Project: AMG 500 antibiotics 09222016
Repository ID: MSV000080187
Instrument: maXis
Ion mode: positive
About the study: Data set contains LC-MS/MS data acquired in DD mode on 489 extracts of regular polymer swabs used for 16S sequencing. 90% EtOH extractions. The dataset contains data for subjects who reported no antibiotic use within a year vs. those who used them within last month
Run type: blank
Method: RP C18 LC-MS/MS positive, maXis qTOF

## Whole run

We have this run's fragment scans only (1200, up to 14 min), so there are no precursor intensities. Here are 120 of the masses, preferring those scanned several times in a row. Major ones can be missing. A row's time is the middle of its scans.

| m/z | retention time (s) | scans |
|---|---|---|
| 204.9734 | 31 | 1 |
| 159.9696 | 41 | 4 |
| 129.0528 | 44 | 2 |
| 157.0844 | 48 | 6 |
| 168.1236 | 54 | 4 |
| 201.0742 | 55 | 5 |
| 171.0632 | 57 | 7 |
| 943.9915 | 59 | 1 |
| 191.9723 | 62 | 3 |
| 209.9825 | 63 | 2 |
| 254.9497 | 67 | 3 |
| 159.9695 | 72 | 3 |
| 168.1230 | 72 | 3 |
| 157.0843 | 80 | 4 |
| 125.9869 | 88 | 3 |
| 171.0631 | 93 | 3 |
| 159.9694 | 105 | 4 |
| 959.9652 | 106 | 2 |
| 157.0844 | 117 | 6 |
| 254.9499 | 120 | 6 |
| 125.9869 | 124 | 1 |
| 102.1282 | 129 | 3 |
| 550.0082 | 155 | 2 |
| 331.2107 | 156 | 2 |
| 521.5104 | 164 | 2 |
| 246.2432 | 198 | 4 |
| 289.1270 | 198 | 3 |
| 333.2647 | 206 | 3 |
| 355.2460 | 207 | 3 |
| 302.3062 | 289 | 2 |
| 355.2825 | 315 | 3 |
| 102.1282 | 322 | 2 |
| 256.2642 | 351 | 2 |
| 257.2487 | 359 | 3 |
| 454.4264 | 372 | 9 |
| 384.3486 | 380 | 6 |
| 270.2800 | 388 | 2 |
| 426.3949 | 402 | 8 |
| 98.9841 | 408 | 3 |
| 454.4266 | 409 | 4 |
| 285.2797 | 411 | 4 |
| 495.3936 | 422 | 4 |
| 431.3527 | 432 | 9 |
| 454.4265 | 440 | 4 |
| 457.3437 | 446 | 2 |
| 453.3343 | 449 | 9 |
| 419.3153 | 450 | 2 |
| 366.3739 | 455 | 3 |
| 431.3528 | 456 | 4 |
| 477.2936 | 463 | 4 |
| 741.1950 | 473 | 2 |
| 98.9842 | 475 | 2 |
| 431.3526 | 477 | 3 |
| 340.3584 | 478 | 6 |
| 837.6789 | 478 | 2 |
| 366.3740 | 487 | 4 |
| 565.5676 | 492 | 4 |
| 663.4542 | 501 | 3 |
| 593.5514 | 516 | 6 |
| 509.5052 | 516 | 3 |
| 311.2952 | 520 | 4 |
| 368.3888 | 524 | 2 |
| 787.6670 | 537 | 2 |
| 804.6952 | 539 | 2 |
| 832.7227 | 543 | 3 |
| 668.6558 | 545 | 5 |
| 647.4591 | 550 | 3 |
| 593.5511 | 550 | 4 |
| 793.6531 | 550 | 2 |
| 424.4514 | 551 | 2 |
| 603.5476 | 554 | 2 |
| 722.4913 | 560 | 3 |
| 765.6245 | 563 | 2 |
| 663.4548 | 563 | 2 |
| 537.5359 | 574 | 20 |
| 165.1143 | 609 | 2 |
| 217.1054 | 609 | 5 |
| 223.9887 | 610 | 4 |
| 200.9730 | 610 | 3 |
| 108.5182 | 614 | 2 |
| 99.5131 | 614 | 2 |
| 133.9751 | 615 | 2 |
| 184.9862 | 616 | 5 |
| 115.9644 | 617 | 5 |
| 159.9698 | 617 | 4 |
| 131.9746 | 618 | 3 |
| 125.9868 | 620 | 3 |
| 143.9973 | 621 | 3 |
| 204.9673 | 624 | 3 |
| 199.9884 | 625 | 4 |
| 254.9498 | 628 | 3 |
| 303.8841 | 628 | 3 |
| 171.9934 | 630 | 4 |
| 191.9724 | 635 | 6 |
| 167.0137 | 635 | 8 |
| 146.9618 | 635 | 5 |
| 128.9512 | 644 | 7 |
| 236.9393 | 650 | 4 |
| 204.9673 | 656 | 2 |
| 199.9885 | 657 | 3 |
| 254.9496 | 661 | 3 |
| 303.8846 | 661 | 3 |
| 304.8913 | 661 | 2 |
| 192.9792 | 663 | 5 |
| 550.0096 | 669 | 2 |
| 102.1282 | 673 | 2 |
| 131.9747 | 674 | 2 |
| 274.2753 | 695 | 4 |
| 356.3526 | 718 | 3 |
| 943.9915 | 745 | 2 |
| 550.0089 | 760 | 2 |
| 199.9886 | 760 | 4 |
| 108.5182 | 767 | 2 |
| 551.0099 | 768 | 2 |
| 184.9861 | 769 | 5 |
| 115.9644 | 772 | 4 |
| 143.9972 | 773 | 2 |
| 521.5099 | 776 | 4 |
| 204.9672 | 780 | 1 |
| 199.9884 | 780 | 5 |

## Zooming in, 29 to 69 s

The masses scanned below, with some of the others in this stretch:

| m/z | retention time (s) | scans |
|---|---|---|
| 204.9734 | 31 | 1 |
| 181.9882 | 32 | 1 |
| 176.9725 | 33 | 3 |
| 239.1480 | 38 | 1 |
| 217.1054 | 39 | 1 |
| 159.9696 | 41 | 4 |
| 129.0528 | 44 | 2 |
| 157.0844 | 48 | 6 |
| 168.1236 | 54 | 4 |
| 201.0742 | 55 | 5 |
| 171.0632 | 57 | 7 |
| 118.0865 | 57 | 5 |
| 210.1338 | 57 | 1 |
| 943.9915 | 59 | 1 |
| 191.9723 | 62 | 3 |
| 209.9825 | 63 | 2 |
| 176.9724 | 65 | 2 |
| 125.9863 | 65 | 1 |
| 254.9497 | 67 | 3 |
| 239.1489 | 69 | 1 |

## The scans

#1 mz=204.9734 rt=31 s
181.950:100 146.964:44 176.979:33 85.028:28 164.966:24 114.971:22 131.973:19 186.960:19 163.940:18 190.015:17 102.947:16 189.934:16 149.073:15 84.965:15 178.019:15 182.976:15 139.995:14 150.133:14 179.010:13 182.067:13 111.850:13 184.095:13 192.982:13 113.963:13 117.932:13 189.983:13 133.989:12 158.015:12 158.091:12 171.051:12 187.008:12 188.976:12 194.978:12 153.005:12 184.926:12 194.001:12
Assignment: Precursor loses CO to 176.979. Formula: undetermined. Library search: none.

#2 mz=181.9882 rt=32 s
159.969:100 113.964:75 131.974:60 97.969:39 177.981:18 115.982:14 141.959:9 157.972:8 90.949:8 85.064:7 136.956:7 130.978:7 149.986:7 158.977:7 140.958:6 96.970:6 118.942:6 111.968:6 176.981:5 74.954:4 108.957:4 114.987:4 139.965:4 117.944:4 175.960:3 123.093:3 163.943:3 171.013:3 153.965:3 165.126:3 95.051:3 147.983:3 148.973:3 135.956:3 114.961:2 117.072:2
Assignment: Likely inorganic or metal-containing ion. Confidence 0.80.

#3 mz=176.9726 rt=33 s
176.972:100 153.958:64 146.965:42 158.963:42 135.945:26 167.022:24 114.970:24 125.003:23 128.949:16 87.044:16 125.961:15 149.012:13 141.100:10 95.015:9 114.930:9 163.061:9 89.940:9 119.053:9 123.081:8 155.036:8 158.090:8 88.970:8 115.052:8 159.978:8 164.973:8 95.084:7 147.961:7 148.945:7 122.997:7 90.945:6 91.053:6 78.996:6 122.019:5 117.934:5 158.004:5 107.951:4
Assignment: Precursor loses H2O to 158.963. Formula: undetermined. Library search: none.

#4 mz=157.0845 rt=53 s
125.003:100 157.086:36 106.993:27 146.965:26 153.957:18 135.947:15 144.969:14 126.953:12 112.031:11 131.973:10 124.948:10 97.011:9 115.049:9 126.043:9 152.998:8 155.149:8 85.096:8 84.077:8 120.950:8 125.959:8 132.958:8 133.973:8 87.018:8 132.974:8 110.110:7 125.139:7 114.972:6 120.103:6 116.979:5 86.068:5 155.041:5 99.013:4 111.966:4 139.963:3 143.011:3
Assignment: Best ion formula, uncertain: C6H14NaO3+. The call may need more than this one scan. Much of the strong signal is not assigned to this ion.

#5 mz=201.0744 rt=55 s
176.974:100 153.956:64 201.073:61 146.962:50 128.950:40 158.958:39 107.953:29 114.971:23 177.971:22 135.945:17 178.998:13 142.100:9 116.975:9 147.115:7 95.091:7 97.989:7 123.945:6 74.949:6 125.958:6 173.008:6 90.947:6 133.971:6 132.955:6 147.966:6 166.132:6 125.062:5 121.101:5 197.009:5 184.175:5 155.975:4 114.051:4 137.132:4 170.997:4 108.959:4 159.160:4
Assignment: Likely inorganic or metal-containing ion. Confidence 0.80.

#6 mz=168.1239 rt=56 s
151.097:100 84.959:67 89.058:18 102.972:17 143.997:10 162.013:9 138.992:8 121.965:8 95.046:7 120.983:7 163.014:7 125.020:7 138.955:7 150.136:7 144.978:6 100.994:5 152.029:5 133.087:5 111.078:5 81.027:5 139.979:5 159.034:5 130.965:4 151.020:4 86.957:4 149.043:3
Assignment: Best ion formula, uncertain: C6H18NO4+. The call may need more than this one scan.

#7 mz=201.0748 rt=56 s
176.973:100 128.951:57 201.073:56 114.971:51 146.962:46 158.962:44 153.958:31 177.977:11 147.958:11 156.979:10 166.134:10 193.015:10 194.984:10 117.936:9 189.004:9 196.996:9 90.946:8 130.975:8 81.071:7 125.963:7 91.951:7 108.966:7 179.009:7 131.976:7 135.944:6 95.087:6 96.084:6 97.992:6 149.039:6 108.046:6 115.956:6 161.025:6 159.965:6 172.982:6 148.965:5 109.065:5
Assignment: Likely inorganic or metal-containing ion. A better scan would help confirm this. Confidence 0.76.

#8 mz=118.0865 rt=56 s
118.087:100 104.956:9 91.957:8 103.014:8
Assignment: Composition C5H12NO2+; not identified further.

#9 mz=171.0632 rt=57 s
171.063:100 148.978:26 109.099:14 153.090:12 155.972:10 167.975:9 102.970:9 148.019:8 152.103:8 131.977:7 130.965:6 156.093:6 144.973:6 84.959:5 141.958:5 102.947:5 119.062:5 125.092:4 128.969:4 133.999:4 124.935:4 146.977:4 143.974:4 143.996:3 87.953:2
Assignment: Best ion formula, uncertain: C6H12NaO4+. This ion alone may not settle the call.

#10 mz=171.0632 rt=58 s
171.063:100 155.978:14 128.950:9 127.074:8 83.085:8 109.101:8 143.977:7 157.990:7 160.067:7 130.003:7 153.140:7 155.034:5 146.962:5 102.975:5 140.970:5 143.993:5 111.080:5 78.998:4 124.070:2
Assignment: Best ion formula, uncertain: C6H12NaO4+. This ion alone may not settle the call.

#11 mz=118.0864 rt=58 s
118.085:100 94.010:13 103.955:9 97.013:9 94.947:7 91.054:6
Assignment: Composition C5H12NO2+; not identified further.

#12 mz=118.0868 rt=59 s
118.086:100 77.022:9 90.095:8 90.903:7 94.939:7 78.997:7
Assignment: Best ion formula, uncertain: C5H12NO2+.

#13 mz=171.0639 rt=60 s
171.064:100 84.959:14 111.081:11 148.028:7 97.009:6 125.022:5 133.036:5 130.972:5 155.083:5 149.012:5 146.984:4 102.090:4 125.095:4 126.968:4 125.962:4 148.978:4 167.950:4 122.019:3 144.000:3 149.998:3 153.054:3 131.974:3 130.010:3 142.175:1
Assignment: Precursor loses H2O to 153.054, C2H6O to 125.022. Formula: undetermined. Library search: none.

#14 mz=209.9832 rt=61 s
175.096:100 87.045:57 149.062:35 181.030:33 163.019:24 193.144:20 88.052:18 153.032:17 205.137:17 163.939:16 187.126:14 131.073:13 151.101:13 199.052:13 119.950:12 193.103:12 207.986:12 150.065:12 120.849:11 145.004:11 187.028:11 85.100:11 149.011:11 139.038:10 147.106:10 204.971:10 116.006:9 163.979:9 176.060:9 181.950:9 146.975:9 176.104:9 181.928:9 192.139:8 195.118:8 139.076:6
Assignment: Formula: undetermined. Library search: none.

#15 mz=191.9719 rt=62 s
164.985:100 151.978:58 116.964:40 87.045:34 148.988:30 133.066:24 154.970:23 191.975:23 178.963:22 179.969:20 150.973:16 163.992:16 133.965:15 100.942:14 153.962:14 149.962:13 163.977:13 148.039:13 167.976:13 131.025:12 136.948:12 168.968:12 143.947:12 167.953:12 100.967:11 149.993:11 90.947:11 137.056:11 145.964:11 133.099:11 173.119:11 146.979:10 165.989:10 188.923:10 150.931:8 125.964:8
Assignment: Precursor loses CO to 163.977, C2H2O to 149.962. Formula: undetermined. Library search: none.

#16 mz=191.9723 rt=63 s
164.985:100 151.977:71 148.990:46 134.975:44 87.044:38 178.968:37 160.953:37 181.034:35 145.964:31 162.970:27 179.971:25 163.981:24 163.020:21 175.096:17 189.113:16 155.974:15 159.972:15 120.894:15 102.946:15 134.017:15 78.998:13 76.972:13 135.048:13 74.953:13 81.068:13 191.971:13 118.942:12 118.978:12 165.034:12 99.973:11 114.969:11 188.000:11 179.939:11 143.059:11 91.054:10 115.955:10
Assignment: Formula: undetermined. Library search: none.

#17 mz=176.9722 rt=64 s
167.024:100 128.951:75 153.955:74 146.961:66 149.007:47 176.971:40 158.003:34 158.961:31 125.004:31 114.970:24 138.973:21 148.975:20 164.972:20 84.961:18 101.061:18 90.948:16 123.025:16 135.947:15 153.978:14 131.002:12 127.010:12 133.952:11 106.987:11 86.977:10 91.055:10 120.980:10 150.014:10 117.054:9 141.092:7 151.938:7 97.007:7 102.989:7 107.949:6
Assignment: Precursor loses H2O to 158.961, CH2O to 146.961. Formula: undetermined. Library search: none.

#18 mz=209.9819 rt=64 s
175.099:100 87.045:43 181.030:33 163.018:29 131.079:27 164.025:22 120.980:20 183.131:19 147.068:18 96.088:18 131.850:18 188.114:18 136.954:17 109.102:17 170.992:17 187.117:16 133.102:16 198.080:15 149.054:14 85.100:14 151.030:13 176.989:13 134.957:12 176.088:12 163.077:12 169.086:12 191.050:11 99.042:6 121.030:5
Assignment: Formula: undetermined. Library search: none.

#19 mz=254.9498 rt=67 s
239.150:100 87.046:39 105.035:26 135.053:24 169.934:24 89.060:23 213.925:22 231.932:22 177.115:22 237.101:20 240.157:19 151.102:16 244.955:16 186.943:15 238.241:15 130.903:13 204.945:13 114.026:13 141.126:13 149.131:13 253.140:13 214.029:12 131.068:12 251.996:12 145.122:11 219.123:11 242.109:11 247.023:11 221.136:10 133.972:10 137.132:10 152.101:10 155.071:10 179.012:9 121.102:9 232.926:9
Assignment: Formula: undetermined. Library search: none.

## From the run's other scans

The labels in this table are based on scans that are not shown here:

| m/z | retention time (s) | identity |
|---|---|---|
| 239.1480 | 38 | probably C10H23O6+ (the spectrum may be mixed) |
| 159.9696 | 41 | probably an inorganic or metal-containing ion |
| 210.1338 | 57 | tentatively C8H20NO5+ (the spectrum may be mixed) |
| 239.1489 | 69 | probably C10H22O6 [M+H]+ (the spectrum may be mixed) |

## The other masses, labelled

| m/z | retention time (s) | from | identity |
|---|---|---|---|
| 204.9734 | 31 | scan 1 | unknown |
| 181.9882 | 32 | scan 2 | probably an inorganic or metal-containing ion |
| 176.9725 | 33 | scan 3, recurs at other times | unknown (perhaps background, or a peak's tail) |
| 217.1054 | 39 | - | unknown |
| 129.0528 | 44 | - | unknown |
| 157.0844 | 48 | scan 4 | tentatively C6H14NaO3+ (the spectrum may be mixed) |
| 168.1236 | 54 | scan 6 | tentatively C6H18NO4+ |
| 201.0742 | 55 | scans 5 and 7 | probably an inorganic or metal-containing ion |
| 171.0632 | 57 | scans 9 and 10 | tentatively C6H12NaO4+ |
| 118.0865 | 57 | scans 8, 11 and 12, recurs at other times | probably C5H12NO2+ (perhaps background, or a peak's tail) |
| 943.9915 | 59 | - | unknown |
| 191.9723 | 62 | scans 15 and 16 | unknown |
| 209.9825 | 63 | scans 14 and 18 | unknown |
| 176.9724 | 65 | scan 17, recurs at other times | unknown (perhaps background, or a peak's tail) |
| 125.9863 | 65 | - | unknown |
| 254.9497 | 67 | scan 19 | unknown |